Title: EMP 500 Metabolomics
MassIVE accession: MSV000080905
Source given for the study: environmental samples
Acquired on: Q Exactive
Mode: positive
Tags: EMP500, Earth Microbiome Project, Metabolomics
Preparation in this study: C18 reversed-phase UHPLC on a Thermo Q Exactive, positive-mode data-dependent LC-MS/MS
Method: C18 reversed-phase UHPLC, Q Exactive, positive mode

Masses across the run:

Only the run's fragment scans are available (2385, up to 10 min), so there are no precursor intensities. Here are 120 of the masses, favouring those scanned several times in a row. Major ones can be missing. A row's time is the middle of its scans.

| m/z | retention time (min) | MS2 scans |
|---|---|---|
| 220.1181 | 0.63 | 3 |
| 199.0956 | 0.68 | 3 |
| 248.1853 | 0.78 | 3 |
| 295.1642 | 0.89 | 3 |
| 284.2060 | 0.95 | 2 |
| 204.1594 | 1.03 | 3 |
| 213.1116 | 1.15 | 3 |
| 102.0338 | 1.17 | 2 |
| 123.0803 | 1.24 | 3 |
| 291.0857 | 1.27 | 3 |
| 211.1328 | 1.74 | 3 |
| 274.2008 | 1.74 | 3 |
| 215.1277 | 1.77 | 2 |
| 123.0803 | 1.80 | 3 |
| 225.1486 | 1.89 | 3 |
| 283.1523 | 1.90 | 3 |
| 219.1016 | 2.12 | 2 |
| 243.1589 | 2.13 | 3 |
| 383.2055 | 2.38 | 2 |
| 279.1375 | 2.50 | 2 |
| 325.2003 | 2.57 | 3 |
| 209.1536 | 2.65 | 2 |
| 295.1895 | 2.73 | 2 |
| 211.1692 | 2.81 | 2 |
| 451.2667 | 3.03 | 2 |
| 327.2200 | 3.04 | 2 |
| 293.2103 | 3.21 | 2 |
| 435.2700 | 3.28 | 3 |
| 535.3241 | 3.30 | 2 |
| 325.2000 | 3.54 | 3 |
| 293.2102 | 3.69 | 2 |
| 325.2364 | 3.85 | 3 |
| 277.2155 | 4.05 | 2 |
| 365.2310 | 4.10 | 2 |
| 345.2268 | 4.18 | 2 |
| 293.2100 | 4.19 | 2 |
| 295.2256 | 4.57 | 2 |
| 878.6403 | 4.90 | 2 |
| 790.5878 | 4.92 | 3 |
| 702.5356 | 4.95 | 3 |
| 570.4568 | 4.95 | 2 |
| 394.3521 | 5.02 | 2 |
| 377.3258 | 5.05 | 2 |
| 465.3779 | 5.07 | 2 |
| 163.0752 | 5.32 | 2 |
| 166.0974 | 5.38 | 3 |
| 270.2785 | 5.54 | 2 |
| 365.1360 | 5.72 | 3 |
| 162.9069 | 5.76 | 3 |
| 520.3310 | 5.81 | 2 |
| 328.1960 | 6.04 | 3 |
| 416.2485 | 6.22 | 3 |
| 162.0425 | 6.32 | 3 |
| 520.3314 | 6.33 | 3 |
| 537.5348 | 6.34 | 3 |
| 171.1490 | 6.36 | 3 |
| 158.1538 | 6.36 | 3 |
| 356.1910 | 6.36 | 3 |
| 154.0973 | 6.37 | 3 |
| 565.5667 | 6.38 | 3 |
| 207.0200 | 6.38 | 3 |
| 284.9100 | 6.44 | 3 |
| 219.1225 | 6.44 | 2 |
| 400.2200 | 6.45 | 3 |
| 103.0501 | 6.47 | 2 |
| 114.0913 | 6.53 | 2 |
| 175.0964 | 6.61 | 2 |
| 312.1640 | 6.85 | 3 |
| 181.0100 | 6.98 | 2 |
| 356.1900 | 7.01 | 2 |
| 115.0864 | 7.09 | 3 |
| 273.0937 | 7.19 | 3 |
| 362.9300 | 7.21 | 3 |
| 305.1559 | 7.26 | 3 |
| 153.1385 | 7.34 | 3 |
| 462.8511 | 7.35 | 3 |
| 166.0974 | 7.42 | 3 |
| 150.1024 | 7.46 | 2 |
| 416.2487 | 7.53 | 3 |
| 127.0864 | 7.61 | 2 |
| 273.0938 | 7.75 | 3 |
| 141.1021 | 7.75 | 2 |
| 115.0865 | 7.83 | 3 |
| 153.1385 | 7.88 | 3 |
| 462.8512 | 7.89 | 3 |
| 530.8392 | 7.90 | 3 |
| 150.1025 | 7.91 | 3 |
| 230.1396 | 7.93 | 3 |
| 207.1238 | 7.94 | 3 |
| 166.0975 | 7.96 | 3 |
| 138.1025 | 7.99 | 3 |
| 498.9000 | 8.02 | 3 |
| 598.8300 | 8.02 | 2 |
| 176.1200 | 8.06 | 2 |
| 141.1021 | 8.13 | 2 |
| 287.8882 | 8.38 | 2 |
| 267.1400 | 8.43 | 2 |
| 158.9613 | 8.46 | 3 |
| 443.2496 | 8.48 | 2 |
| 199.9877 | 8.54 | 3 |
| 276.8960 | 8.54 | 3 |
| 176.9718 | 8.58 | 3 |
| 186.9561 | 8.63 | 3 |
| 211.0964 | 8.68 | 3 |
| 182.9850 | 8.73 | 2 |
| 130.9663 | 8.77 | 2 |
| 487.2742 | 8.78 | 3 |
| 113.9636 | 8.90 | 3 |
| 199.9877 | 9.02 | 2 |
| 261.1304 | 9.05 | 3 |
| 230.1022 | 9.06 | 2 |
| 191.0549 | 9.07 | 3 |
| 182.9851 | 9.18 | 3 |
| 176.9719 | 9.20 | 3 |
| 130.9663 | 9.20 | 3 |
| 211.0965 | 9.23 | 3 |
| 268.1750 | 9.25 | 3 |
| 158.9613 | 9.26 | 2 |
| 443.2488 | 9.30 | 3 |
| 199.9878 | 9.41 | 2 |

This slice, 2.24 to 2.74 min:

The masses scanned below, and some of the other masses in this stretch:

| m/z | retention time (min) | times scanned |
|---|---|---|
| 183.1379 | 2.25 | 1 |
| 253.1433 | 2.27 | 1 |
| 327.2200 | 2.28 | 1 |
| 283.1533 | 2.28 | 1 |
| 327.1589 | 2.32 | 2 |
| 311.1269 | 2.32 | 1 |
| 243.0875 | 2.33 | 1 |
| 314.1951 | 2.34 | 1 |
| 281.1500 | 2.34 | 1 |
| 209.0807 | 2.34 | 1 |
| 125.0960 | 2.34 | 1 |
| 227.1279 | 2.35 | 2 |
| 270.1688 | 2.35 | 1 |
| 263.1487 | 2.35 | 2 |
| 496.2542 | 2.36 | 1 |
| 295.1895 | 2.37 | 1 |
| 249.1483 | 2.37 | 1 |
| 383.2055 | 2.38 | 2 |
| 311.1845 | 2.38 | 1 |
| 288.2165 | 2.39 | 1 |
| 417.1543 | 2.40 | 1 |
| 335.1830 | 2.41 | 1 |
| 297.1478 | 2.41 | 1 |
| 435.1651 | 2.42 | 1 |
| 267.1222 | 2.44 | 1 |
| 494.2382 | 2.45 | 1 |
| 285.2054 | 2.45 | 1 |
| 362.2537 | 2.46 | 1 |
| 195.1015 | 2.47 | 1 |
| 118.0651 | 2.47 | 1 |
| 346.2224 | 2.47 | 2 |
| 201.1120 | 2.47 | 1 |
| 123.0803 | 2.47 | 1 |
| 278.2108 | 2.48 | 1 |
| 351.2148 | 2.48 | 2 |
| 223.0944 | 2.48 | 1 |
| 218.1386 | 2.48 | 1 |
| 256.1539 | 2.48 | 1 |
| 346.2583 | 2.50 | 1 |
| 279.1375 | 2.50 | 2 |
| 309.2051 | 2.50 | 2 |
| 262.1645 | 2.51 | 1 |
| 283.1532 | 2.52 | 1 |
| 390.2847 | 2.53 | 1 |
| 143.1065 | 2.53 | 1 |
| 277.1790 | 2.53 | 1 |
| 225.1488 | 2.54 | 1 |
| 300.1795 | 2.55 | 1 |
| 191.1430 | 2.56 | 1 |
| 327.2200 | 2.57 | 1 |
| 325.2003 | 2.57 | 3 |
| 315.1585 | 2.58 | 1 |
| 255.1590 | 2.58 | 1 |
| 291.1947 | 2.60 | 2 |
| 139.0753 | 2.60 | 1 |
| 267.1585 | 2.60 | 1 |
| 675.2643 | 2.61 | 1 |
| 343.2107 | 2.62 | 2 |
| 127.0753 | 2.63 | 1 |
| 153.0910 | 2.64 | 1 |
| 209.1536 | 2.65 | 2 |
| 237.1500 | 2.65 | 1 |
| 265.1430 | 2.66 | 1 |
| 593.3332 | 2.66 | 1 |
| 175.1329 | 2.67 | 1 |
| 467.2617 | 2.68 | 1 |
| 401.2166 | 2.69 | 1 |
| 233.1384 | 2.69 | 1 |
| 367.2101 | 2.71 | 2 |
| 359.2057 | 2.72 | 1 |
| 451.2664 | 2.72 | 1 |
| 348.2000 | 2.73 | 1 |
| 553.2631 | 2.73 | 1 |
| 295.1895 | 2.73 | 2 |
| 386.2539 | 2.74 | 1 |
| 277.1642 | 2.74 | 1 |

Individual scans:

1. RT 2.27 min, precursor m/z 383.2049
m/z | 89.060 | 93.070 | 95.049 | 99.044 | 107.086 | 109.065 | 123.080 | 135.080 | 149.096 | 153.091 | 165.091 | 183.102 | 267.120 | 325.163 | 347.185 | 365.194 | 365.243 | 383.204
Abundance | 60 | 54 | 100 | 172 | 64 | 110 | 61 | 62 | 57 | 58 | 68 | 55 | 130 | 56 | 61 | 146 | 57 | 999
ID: Mass differences fit H2O to 365.194, 2 H2O to 347.185. Fragments with one fitting formula: 107.086 C8H11+, 93.070 C7H9+, 89.060 C4H9O2+. Often a marker: 89.060 (polyethylene glycol unit); isomers are possible. No formula scored well. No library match.

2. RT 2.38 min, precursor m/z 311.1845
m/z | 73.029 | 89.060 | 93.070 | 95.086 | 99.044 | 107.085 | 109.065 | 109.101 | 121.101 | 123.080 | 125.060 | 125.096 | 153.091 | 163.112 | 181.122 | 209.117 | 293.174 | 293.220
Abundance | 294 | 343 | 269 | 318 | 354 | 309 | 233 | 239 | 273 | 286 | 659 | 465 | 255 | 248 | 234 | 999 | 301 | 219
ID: C17H27O5+; most likely C17H26O5 as [M+H]+. No structure assigned. A better scan would help confirm this.
Assigned peaks: 73.029 C3H5O2+; 93.070 C7H9+; 95.086 C7H11+; 99.044 C5H7O2+; 107.085 C8H11+; 109.065 C7H9O+; 109.101 C8H13+; 121.101 C9H13+; 123.080 C8H11O+; 125.060 C7H9O2+; 125.096 C8H13O+; 153.091 C9H13O2+; 163.112 C11H15O+; 181.122 C11H17O2+; 209.117 C12H17O3+; 293.174 C17H25O4+ (H2O lost)

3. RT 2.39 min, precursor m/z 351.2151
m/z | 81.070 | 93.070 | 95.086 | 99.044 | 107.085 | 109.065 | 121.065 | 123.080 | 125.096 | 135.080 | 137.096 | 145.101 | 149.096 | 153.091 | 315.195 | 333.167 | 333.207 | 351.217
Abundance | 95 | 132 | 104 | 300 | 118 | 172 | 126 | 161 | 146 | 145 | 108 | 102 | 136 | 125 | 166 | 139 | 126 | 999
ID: C20H31O5+; most likely C20H30O5 as [M+H]+. No structure assigned.
Assigned peaks: 81.070 C6H9+; 93.070 C7H9+; 95.086 C7H11+; 99.044 C5H7O2+; 107.085 C8H11+; 109.065 C7H9O+; 121.065 C8H9O+; 123.080 C8H11O+; 125.096 C8H13O+; 135.080 C9H11O+; 137.096 C9H13O+; 145.101 C11H13+; 149.096 C10H13O+; 153.091 C9H13O2+; 315.195 C20H27O3+ (2 H2O lost); 333.207 C20H29O4+ (H2O lost); 351.217 C20H31O5+ precursor

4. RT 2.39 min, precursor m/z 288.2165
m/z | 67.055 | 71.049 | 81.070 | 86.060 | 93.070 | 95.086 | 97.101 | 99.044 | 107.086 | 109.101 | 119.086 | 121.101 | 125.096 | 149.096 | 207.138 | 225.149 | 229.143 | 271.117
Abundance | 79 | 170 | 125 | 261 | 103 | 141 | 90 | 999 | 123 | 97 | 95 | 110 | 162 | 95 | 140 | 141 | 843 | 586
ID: Ion formula probably C15H30NO4+.
Assigned peaks: 67.055 C5H7+; 71.049 C4H7O+; 81.070 C6H9+; 86.060 C4H8NO+; 93.070 C7H9+; 95.086 C7H11+; 97.101 C7H13+; 99.044 C5H7O2+; 107.086 C8H11+; 109.101 C8H13+; 119.086 C9H11+; 121.101 C9H13+; 125.096 C8H13O+; 149.096 C10H13O+; 207.138 C13H19O2+; 225.149 C13H21O3+; 229.143 C12H21O4+ (C3H9N lost)

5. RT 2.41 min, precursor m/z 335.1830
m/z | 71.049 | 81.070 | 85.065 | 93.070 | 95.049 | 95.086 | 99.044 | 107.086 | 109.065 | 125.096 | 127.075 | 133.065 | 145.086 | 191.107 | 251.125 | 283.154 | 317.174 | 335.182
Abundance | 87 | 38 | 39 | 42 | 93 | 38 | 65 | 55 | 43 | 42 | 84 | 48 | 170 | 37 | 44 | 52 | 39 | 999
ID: Mass differences fit H2O to 317.174. Fragments with one fitting formula: 107.086 C8H11+, 95.086 C7H11+, 93.070 C7H9+, 81.070 C6H9+, 71.049 C4H7O+. No formula scored well. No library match.

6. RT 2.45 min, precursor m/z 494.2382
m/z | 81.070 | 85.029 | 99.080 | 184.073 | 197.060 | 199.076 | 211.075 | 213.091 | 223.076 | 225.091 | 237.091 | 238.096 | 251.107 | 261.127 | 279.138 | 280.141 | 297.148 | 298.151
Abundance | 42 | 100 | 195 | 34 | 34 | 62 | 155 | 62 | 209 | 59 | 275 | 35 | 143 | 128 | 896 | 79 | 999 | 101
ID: C25H36NO9+; most likely C25H32O9 as [M+NH4]+. No structure assigned.
Assigned peaks: 81.070 C6H9+; 85.029 C4H5O2+; 99.080 C6H11O+; 199.076 C13H11O2+; 211.075 C14H11O2+; 213.091 C14H13O2+; 223.076 C15H11O2+; 225.091 C15H13O2+; 237.091 C16H13O2+; 251.107 C17H15O2+; 261.127 C19H17O+; 297.148 C19H21O3+

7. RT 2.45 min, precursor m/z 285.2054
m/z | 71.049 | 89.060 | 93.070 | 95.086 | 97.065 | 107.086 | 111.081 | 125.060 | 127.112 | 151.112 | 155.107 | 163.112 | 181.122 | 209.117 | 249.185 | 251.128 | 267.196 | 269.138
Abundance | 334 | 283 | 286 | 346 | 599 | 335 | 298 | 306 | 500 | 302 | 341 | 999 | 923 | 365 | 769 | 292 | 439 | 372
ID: Ion formula C16H29O4+; adduct and structure open.
Assigned peaks: 71.049 C4H7O+; 93.070 C7H9+; 95.086 C7H11+; 97.065 C6H9O+; 107.086 C8H11+; 111.081 C7H11O+; 125.060 C7H9O2+; 127.112 C8H15O+; 151.112 C10H15O+; 155.107 C9H15O2+; 181.122 C11H17O2+; 249.185 C16H25O2+ (2 H2O lost); 267.196 C16H27O3+ (H2O lost)

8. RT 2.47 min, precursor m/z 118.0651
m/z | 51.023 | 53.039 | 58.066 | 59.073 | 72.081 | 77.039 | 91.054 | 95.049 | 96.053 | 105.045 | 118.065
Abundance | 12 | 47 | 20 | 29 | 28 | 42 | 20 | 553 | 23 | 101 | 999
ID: Ion formula probably C8H8N+.

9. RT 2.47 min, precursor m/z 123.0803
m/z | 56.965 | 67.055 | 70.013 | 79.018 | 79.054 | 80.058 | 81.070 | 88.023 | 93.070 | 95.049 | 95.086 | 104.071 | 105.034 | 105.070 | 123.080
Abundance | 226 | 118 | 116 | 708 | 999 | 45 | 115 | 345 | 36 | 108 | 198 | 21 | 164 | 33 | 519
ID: C8H11O+; most likely C8H10O as [M+H]+. No structure assigned.
Assigned peaks: 67.055 C5H7+ (C3H4O lost); 79.018 C5H3O+ (C3H8 lost); 79.054 C6H7+ (C2H4O lost); 81.070 C6H9+ (C2H2O lost); 95.049 C6H7O+ (C2H4 lost); 95.086 C7H11+ (CO lost); 123.080 C8H11O+ precursor

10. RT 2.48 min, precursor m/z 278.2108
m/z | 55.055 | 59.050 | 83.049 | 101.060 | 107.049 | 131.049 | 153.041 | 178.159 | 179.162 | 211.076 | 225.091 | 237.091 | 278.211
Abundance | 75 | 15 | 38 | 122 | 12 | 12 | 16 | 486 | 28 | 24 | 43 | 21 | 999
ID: Ion formula C17H28NO2+; adduct and structure open.
Assigned peaks: 55.055 C4H7+; 83.049 C5H7O+; 101.060 C5H9O2+; 178.159 C12H20N+; 278.211 C17H28NO2+ precursor

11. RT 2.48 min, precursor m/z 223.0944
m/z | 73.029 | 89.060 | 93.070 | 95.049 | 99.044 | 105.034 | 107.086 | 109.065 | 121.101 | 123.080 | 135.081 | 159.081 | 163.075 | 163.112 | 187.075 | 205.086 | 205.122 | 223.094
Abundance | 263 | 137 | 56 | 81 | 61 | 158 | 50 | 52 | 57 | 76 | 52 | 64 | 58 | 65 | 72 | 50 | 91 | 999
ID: C10H16NaO4+; most likely C10H16O4 as [M+Na]+. No structure assigned.
Assigned peaks: 73.029 C3H5O2+; 89.060 C4H9O2+; 93.070 C7H9+; 95.049 C6H7O+; 99.044 C5H7O2+; 105.034 C7H5O+; 107.086 C8H11+; 109.065 C7H9O+; 121.101 C9H13+; 123.080 C8H11O+; 135.081 C9H11O+; 163.075 C10H11O2+; 223.094 C10H16NaO4+ precursor

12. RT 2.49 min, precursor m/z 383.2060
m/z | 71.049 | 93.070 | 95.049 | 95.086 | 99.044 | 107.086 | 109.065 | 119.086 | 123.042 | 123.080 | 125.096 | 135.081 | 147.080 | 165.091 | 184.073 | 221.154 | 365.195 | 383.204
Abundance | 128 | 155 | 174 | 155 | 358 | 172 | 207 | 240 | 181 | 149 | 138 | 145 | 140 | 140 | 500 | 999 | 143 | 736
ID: Level 4: C20H31O7+.
Assigned peaks: 71.049 C4H7O+; 93.070 C7H9+; 95.049 C6H7O+; 95.086 C7H11+; 99.044 C5H7O2+; 107.086 C8H11+; 109.065 C7H9O+; 119.086 C9H11+; 123.080 C8H11O+; 125.096 C8H13O+; 135.081 C9H11O+; 147.080 C10H11O+; 165.091 C10H13O2+; 221.154 C14H21O2+; 365.195 C20H29O6+ (H2O lost); 383.204 C20H31O7+ precursor

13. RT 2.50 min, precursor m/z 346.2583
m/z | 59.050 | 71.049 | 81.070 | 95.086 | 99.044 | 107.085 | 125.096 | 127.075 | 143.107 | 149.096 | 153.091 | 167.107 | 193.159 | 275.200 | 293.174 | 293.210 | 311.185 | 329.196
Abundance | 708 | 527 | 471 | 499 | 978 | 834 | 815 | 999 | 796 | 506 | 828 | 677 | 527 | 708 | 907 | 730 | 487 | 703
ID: C18H36NO5+; most likely C18H32O5 as [M+NH4]+. No structure assigned.
Assigned peaks: 59.050 C3H7O+; 71.049 C4H7O+; 81.070 C6H9+; 95.086 C7H11+; 99.044 C5H7O2+; 107.085 C8H11+; 125.096 C8H13O+; 127.075 C7H11O2+; 143.107 C8H15O2+; 149.096 C10H13O+; 153.091 C9H13O2+; 167.107 C10H15O2+; 275.200 C18H27O2+; 293.210 C18H29O3+ (2 H2O + NH3 lost)

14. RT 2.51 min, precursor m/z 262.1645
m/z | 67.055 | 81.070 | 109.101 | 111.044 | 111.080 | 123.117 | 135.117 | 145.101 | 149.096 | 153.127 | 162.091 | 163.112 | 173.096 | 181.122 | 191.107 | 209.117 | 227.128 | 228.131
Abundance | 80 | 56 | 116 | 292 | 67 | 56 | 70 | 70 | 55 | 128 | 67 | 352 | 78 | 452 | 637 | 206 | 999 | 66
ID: C12H24NO5+; most likely C12H20O5 as [M+NH4]+. No structure assigned.
Assigned peaks: 67.055 C5H7+; 81.070 C6H9+; 109.101 C8H13+; 111.044 C6H7O2+; 111.080 C7H11O+; 123.117 C9H15+; 135.117 C10H15+; 145.101 C11H13+; 149.096 C10H13O+; 153.127 C10H17O+; 162.091 C10H12NO+; 163.112 C11H15O+; 173.096 C12H13O+; 181.122 C11H17O2+; 191.107 C12H15O2+; 209.117 C12H17O3+ (2 H2O + NH3 lost); 227.128 C12H19O4+ (H2O + NH3 lost)

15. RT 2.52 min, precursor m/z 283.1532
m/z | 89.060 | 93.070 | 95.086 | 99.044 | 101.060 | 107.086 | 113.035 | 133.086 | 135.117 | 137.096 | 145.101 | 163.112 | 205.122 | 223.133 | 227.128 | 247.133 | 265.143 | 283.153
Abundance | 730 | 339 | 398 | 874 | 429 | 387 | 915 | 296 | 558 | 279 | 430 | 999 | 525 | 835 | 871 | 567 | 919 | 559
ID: Mass differences fit H2O to 265.143, 2 H2O to 247.133, C2H4O2 to 223.133, C6H10O4 to 137.096. Fragments with one fitting formula: 145.101 C11H13+, 135.117 C10H15+, 107.086 C8H11+, 95.086 C7H11+, 93.070 C7H9+, 89.060 C4H9O2+. Often a marker: 89.060 (polyethylene glycol unit); isomers are possible. No formula scored well. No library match.

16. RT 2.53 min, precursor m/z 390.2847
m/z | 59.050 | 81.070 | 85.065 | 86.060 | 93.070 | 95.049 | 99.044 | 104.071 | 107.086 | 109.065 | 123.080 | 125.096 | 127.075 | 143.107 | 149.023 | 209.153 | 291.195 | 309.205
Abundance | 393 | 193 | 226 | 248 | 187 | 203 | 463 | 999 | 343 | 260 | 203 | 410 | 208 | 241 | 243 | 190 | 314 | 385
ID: Ion formula probably C20H40NO6+.
Assigned peaks: 59.050 C3H7O+; 81.070 C6H9+; 85.065 C5H9O+; 86.060 C4H8NO+; 93.070 C7H9+; 95.049 C6H7O+; 99.044 C5H7O2+; 104.071 C4H10NO2+; 107.086 C8H11+; 109.065 C7H9O+; 123.080 C8H11O+; 125.096 C8H13O+; 127.075 C7H11O2+; 143.107 C8H15O2+; 149.023 C8H5O3+; 209.153 C13H21O2+; 291.195 C18H27O3+; 309.205 C18H29O4+

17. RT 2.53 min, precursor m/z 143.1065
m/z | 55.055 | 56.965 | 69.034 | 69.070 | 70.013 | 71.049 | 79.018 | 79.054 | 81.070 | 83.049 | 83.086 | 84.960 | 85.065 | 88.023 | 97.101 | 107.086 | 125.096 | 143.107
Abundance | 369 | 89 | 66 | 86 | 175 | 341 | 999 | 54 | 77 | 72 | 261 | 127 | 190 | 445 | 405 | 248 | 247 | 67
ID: C8H15O2+; most likely C8H14O2 as [M+H]+. No structure assigned.
Assigned peaks: 55.055 C4H7+ (C4H8O2 lost); 69.034 C4H5O+ (C4H10O lost); 69.070 C5H9+ (C3H6O2 lost); 71.049 C4H7O+ (C4H8O lost); 79.054 C6H7+; 81.070 C6H9+ (C2H6O2 lost); 83.049 C5H7O+ (C3H8O lost); 83.086 C6H11+ (C2H4O2 lost); 85.065 C5H9O+ (C3H6O lost); 97.101 C7H13+ (CH2O2 lost); 107.086 C8H11+ (2 H2O lost); 125.096 C8H13O+ (H2O lost); 143.107 C8H15O2+ precursor

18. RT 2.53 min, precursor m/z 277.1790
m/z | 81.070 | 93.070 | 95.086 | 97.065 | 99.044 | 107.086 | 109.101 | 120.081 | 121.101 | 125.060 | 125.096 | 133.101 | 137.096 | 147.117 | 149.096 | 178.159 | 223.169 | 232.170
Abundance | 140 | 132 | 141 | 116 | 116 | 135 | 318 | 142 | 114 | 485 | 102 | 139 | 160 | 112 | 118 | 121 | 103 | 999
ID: Fragments with one fitting formula: 147.117 C11H15+, 133.101 C10H13+, 121.101 C9H13+, 109.101 C8H13+, 107.086 C8H11+, 95.086 C7H11+, 93.070 C7H9+, 81.070 C6H9+. No formula scored well. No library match.

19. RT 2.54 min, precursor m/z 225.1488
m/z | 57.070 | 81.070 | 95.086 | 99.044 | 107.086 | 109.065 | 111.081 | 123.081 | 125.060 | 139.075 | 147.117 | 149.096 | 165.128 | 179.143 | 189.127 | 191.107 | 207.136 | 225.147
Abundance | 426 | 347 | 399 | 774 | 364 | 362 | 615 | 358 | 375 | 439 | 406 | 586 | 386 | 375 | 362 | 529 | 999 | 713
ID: C13H21O3+; most likely C13H20O3 as [M+H]+. No structure assigned.
Assigned peaks: 57.070 C4H9+; 81.070 C6H9+; 95.086 C7H11+; 99.044 C5H7O2+; 107.086 C8H11+; 109.065 C7H9O+; 111.081 C7H11O+; 123.081 C8H11O+; 125.060 C7H9O2+; 139.075 C8H11O2+ (C5H10O lost); 147.117 C11H15+ (C2H6O3 lost); 149.096 C10H13O+ (C3H8O2 lost); 165.128 C11H17O+ (C2H4O2 lost); 179.143 C12H19O+ (CH2O2 lost); 189.127 C13H17O+ (2 H2O lost); 191.107 C12H15O2+; 225.147 C13H21O3+ precursor

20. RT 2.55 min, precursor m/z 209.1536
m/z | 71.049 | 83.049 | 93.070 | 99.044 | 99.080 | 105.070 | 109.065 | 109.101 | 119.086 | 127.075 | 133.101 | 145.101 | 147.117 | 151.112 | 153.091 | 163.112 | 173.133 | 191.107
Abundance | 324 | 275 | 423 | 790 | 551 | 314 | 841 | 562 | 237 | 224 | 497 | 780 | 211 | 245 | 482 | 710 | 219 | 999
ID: C13H21O2+; most likely C13H20O2 as [M+H]+. No structure assigned.
Assigned peaks: 71.049 C4H7O+; 83.049 C5H7O+; 93.070 C7H9+; 99.044 C5H7O2+; 99.080 C6H11O+; 105.070 C8H9+; 109.065 C7H9O+; 109.101 C8H13+; 119.086 C9H11+ (C4H10O2 lost); 127.075 C7H11O2+ (C6H10 lost); 133.101 C10H13+ (C3H8O2 lost); 145.101 C11H13+; 147.117 C11H15+ (C2H6O2 lost); 151.112 C10H15O+ (C3H6O lost); 153.091 C9H13O2+ (C4H8 lost); 163.112 C11H15O+ (C2H6O lost); 173.133 C13H17+ (2 H2O lost)

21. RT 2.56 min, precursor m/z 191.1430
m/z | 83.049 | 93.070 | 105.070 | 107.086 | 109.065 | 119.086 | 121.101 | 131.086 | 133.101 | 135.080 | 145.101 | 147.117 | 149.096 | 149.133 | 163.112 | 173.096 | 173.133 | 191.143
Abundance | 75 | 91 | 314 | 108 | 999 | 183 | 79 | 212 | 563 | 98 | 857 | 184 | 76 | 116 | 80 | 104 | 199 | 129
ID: Ion formula C13H19O+; adduct and structure open.
Assigned peaks: 83.049 C5H7O+; 93.070 C7H9+ (C6H10O lost); 105.070 C8H9+ (C5H10O lost); 107.086 C8H11+ (C5H8O lost); 109.065 C7H9O+ (C6H10 lost); 119.086 C9H11+ (C4H8O lost); 121.101 C9H13+ (C4H6O lost); 131.086 C10H11+ (C3H8O lost); 133.101 C10H13+ (C3H6O lost); 135.080 C9H11O+ (C4H8 lost); 145.101 C11H13+ (C2H6O lost); 147.117 C11H15+ (C2H4O lost); 149.096 C10H13O+ (C3H6 lost); 149.133 C11H17+ (C2H2O lost); 163.112 C11H15O+ (C2H4 lost); 173.133 C13H17+ (H2O lost); 191.143 C13H19O+ precursor

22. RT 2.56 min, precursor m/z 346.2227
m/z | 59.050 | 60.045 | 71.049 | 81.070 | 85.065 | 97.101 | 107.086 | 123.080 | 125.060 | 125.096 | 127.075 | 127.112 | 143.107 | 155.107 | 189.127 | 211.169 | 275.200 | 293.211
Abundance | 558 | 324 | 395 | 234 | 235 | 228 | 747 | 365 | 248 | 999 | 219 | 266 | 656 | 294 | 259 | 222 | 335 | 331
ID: Ion formula probably C17H32NO6+.
Assigned peaks: 59.050 C3H7O+; 71.049 C4H7O+; 81.070 C6H9+; 85.065 C5H9O+; 97.101 C7H13+; 107.086 C8H11+; 123.080 C8H11O+; 125.060 C7H9O2+; 125.096 C8H13O+; 127.075 C7H11O2+; 127.112 C8H15O+; 143.107 C8H15O2+; 155.107 C9H15O2+; 189.127 C13H17O+; 211.169 C13H23O2+

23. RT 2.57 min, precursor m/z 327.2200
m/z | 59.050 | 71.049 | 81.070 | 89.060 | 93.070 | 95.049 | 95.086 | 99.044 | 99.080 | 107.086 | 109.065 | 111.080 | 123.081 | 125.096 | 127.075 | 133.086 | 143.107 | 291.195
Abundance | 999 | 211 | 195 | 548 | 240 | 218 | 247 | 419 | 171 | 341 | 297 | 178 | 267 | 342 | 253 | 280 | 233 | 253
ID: Fragments with one fitting formula: 107.086 C8H11+, 95.086 C7H11+, 93.070 C7H9+, 89.060 C4H9O2+, 81.070 C6H9+, 71.049 C4H7O+, 59.050 C3H7O+. Often a marker: 89.060 (polyethylene glycol unit); isomers are possible. No formula scored well. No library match.

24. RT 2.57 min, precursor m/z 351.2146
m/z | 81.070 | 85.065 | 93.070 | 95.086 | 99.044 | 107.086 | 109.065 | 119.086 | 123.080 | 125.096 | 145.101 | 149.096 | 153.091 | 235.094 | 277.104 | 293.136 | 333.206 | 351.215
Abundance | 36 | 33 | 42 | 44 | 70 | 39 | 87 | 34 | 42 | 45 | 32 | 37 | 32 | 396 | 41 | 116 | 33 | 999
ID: Comes out with scan 13, and together they fit one molecule, C18H32O5, as [M+NH4]+ there and [M+Na]+ here. The ion is then C18H32NaO5+.
Assigned peaks: 81.070 C6H9+; 85.065 C5H9O+; 93.070 C7H9+; 95.086 C7H11+; 99.044 C5H7O2+; 107.086 C8H11+; 109.065 C7H9O+; 119.086 C9H11+; 123.080 C8H11O+; 125.096 C8H13O+; 145.101 C11H13+; 149.096 C10H13O+; 153.091 C9H13O2+; 235.094 C11H16NaO4+; 293.136 C14H22NaO5+ (C4H10 lost); 333.206 C18H30NaO4+ (H2O lost); 351.215 C18H32NaO5+ precursor

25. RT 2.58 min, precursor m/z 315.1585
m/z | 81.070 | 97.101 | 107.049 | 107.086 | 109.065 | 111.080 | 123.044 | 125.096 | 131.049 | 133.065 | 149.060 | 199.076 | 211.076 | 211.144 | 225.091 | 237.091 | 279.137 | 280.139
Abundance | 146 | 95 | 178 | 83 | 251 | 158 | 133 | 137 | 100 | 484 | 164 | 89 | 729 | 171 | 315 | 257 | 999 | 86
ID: Tentatively Oc1ccc2cc1Oc1ccc(cc1)CCC(O)CC(O)CC2 or a related isomer (C19H22O4, [M+H]+).
Assigned peaks: 81.070 C6H9+; 97.101 C7H13+; 107.049 C7H7O+; 107.086 C8H11+; 109.065 C7H9O+; 111.080 C7H11O+; 123.044 C7H7O2+; 125.096 C8H13O+; 131.049 C9H7O+; 133.065 C9H9O+; 149.060 C9H9O2+; 199.076 C13H11O2+; 211.076 C14H11O2+; 225.091 C15H13O2+ (C4H10O2 lost); 237.091 C16H13O2+; 279.137 C19H19O2+ (2 H2O lost)
Candidates for C19H22O4 [M+H]+, with the chance of each: 0.20 Oc1ccc2cc1Oc1ccc(cc1)CCC(O)CC(O)CC2; 0.03 Oc1ccc2cc1Oc1ccc(cc1)C(O)CC(O)CCCC2; 0.77 not listed

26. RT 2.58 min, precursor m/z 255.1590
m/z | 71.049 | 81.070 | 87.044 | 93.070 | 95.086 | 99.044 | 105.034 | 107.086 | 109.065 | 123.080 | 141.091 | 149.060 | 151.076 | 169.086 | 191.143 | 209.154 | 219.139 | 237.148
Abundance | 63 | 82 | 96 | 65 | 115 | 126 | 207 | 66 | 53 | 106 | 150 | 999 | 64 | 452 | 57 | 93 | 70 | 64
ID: C14H23O4+; most likely C14H22O4 as [M+H]+. No structure assigned.
Assigned peaks: 71.049 C4H7O+; 81.070 C6H9+; 87.044 C4H7O2+; 93.070 C7H9+; 95.086 C7H11+; 99.044 C5H7O2+; 105.034 C7H5O+; 107.086 C8H11+; 109.065 C7H9O+; 123.080 C8H11O+; 141.091 C8H13O2+; 151.076 C9H11O2+; 169.086 C9H13O3+ (C5H10O lost); 191.143 C13H19O+ (CH2O2 + H2O lost); 209.154 C13H21O2+ (CH2O2 lost); 219.139 C14H19O2+ (2 H2O lost); 237.148 C14H21O3+ (H2O lost)

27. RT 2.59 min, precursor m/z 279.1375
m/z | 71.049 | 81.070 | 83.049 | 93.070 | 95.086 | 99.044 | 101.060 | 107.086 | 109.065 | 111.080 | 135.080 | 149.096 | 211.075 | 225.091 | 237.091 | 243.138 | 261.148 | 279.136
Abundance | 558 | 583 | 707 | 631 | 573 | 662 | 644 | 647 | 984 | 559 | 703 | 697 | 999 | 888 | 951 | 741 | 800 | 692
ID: Appears at about the same time as scan 25, and the two masses fit one molecule, C19H22O4, as [M+H]+ there and [M+H-2H2O]+ here. The ion is then C19H19O2+.
Assigned peaks: 71.049 C4H7O+; 81.070 C6H9+; 83.049 C5H7O+; 93.070 C7H9+; 95.086 C7H11+; 99.044 C5H7O2+; 101.060 C5H9O2+; 107.086 C8H11+; 109.065 C7H9O+; 111.080 C7H11O+; 135.080 C9H11O+; 149.096 C10H13O+; 211.075 C14H11O2+ (C5H8 lost); 225.091 C15H13O2+ (C4H6 lost); 237.091 C16H13O2+ (C3H6 lost); 279.136 C19H19O2+ precursor

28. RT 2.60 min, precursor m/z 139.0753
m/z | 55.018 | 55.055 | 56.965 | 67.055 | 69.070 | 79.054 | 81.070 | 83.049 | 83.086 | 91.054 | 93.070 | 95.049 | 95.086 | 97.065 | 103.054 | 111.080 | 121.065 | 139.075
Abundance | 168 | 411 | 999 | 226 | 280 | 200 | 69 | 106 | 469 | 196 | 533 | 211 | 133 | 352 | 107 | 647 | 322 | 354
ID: Ion formula C8H11O2+; adduct and structure open. May be an in-source fragment.
Assigned peaks: 55.018 C3H3O+ (C5H8O lost); 55.055 C4H7+ (C4H4O2 lost); 67.055 C5H7+ (C3H4O2 lost); 69.070 C5H9+ (C3H2O2 lost); 79.054 C6H7+ (C2H4O2 lost); 81.070 C6H9+ (C2H2O2 lost); 83.049 C5H7O+ (C3H4O lost); 83.086 C6H11+ (C2O2 lost); 91.054 C7H7+ (CH4O2 lost); 93.070 C7H9+ (CH2O2 lost); 95.049 C6H7O+ (C2H4O lost); 95.086 C7H11+ (CO2 lost); 97.065 C6H9O+ (C2H2O lost); 103.054 C8H7+ (2 H2O lost); 111.080 C7H11O+ (CO lost); 121.065 C8H9O+ (H2O lost); 139.075 C8H11O2+ precursor

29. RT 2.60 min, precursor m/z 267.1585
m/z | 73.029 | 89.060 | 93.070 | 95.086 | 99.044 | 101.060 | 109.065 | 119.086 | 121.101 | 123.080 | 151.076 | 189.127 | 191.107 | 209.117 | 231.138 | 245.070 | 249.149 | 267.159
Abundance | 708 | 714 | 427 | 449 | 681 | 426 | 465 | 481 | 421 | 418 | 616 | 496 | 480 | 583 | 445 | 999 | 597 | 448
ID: C15H23O4+; most likely C15H22O4 as [M+H]+. No structure assigned.
Assigned peaks: 73.029 C3H5O2+; 93.070 C7H9+; 95.086 C7H11+; 99.044 C5H7O2+; 101.060 C5H9O2+; 109.065 C7H9O+; 119.086 C9H11+; 121.101 C9H13+; 123.080 C8H11O+; 151.076 C9H11O2+; 189.127 C13H17O+ (C2H6O3 lost); 191.107 C12H15O2+ (C3H8O2 lost); 209.117 C12H17O3+ (C3H6O lost); 231.138 C15H19O2+ (2 H2O lost); 249.149 C15H21O3+ (H2O lost); 267.159 C15H23O4+ precursor
Candidates, with the chance of each: 0.17 Dihydroartemisinin, CC1CCC2C(C)C(O)OC3OC4(C)CCC1C32OO4 as [M+H-H2O]+; 0.08 CC1=COC2OC3(C)CCC4C(C)CCC1C24OO3 as [M+H]+; 0.04 Xanthoxic acid, CC(C=CC12OC1(C)CC(O)CC2(C)C)=CC(=O)O as [M+H]+; 0.71 not listed

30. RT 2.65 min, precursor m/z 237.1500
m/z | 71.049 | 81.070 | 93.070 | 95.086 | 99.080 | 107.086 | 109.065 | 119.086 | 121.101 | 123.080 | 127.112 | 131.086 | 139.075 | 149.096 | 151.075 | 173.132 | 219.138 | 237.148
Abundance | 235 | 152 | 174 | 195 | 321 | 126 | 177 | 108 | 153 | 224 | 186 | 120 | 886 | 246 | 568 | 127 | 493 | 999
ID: Appears at about the same time as scan 26, and the two masses fit one molecule, C14H22O4, as [M+H]+ there and [M+H-H2O]+ here. So this ion is probably C14H21O3+.
Assigned peaks: 71.049 C4H7O+; 81.070 C6H9+; 93.070 C7H9+; 95.086 C7H11+; 107.086 C8H11+; 109.065 C7H9O+; 119.086 C9H11+; 121.101 C9H13+; 123.080 C8H11O+; 131.086 C10H11+; 139.075 C8H11O2+ (C6H10O lost); 149.096 C10H13O+ (C4H8O2 lost); 151.075 C9H11O2+ (C5H10O lost); 219.138 C14H19O2+ (H2O lost); 237.148 C14H21O3+ precursor

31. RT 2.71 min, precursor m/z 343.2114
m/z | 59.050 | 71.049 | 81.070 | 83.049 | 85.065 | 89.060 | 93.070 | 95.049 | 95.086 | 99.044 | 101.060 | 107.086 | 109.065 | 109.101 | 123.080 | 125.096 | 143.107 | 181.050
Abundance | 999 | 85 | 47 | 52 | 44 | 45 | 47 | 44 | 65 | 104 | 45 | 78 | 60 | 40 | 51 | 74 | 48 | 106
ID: Ion formula probably C18H31O6+.
Assigned peaks: 59.050 C3H7O+; 71.049 C4H7O+; 81.070 C6H9+; 83.049 C5H7O+; 85.065 C5H9O+; 89.060 C4H9O2+; 93.070 C7H9+; 95.049 C6H7O+; 95.086 C7H11+; 99.044 C5H7O2+; 101.060 C5H9O2+; 107.086 C8H11+; 109.065 C7H9O+; 109.101 C8H13+; 123.080 C8H11O+; 125.096 C8H13O+; 143.107 C8H15O2+; 181.050 C9H9O4+

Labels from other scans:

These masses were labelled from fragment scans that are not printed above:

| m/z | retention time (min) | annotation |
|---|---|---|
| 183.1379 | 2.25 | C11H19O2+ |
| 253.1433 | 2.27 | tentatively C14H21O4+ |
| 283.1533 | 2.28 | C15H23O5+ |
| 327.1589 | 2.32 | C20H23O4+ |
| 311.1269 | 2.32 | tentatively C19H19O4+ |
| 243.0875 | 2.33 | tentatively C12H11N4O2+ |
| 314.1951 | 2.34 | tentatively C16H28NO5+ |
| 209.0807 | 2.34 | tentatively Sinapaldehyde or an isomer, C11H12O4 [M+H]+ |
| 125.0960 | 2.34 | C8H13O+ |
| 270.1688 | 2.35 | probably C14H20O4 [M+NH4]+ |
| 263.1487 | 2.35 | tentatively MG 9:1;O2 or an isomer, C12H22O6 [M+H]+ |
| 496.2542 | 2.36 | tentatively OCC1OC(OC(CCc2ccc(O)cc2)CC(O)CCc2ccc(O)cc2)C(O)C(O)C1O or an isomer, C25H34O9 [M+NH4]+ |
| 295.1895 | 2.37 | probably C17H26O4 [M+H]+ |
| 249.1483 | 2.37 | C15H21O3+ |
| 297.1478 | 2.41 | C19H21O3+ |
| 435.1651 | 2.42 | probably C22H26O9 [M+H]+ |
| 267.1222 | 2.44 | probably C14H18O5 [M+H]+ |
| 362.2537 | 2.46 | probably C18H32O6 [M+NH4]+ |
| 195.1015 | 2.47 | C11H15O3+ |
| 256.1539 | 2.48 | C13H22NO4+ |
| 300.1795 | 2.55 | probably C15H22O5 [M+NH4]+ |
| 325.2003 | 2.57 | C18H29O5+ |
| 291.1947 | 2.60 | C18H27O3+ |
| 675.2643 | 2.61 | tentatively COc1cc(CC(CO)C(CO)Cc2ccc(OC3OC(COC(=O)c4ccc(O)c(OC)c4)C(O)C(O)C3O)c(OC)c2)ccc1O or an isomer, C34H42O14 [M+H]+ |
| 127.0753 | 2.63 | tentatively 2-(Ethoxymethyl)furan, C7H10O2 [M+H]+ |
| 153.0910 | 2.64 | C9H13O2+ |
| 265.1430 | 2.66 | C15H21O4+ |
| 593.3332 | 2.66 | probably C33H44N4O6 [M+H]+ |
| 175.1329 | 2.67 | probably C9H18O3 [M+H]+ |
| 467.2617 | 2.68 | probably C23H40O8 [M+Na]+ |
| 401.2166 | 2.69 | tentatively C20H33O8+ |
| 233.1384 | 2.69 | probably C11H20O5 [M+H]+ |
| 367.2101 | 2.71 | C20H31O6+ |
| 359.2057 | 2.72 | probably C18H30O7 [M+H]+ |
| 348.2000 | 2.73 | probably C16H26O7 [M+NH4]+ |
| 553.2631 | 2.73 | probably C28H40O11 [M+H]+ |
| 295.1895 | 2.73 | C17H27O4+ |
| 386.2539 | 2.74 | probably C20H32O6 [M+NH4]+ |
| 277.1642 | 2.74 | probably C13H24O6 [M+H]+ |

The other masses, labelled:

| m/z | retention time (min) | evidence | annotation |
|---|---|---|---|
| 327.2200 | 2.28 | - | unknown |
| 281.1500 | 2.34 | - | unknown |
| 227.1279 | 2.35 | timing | probably [M+H-2H2O]+ of the molecule that gives 263.1487 (tentatively MG 9:1;O2 or an isomer) |
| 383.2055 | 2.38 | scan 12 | C20H31O7+ |
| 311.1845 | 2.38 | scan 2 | probably C17H26O5 [M+H]+ |
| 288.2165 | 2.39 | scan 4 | tentatively C15H30NO4+ |
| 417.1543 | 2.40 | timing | probably [M+H-H2O]+ of the molecule that gives 435.1651 (C22H26O9) |
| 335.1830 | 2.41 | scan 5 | unknown |
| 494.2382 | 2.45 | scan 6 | probably C25H32O9 [M+NH4]+ |
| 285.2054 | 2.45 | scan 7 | C16H29O4+ |
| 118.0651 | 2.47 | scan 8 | tentatively C8H8N+ |
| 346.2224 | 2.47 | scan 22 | tentatively C17H32NO6+ |
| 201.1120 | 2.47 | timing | probably [M+H]+ of the molecule that gives 223.0944 (C10H16O4) |
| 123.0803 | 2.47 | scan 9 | probably C8H10O [M+H]+ |
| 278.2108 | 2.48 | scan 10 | C17H28NO2+ |
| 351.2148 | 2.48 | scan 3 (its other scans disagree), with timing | probably C20H30O5 [M+H]+, though it may just be [M+Na]+ of the molecule that gives 346.2583 (C18H32O5) |
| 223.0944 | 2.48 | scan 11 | probably C10H16O4 [M+Na]+ |
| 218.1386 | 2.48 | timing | probably [M+NH4]+ of the molecule that gives 223.0944 (C10H16O4) |
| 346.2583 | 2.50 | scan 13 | probably C18H32O5 [M+NH4]+ |
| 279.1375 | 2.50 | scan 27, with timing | probably [M+H-2H2O]+ of the molecule that gives 315.1585 (tentatively Oc1ccc2cc1Oc1ccc(cc1)CCC(O)CC(O)CC2 or an isomer) |
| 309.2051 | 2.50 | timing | probably [M+H-2H2O]+ of the molecule that gives 362.2537 (C18H32O6) |
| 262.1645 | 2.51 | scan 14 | probably C12H20O5 [M+NH4]+ |
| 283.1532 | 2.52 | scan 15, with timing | probably [M+H]+ of the molecule that gives 300.1795 (C15H22O5) |
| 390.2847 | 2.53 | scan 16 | tentatively C20H40NO6+ |
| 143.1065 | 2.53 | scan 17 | probably C8H14O2 [M+H]+ |
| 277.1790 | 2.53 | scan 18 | unknown |
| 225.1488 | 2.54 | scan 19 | probably C13H20O3 [M+H]+ |
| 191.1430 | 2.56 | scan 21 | C13H19O+ |
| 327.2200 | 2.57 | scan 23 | unknown |
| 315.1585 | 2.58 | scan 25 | tentatively Oc1ccc2cc1Oc1ccc(cc1)CCC(O)CC(O)CC2 or an isomer, C19H22O4 [M+H]+ |
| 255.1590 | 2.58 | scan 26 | probably C14H22O4 [M+H]+ |
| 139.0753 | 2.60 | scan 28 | C8H11O2+ |
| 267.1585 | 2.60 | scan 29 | probably C15H22O4 [M+H]+ |
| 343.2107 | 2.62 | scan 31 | tentatively C18H31O6+ |
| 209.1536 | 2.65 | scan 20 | probably C13H20O2 [M+H]+ |
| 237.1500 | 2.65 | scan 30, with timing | probably [M+H-H2O]+ of the molecule that gives 255.1590 (C14H22O4) |
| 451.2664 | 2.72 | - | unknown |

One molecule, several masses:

- At 2.35 min, 2 masses probably come from one molecule, tentatively MG 9:1;O2 or an isomer (C12H22O6): 263.1487 [M+H]+ and 227.1279 [M+H-2H2O]+.
- At 2.42 min, 2 masses probably come from one molecule, C22H26O9: 435.1651 [M+H]+ and 417.1543 [M+H-H2O]+.
- At 2.46 min, 2 masses probably come from one molecule, C18H32O6: 362.2537 [M+NH4]+ and 309.2051 [M+H-2H2O]+.
- At 2.48 min, 3 masses probably come from one molecule, C10H16O4: 223.0944 [M+Na]+, 201.1120 [M+H]+ and 218.1386 [M+NH4]+.
- At 2.55 min, 2 masses probably come from one molecule, C15H22O5: 300.1795 [M+NH4]+ and 283.1532 [M+H]+.
- At 2.58 min, 2 masses probably come from one molecule, tentatively Oc1ccc2cc1Oc1ccc(cc1)CCC(O)CC(O)CC2 or an isomer (C19H22O4): 315.1585 [M+H]+ and 279.1375 [M+H-2H2O]+.
- At 2.58 min, 2 masses probably come from one molecule, C14H22O4: 255.1590 [M+H]+ and 237.1500 [M+H-H2O]+.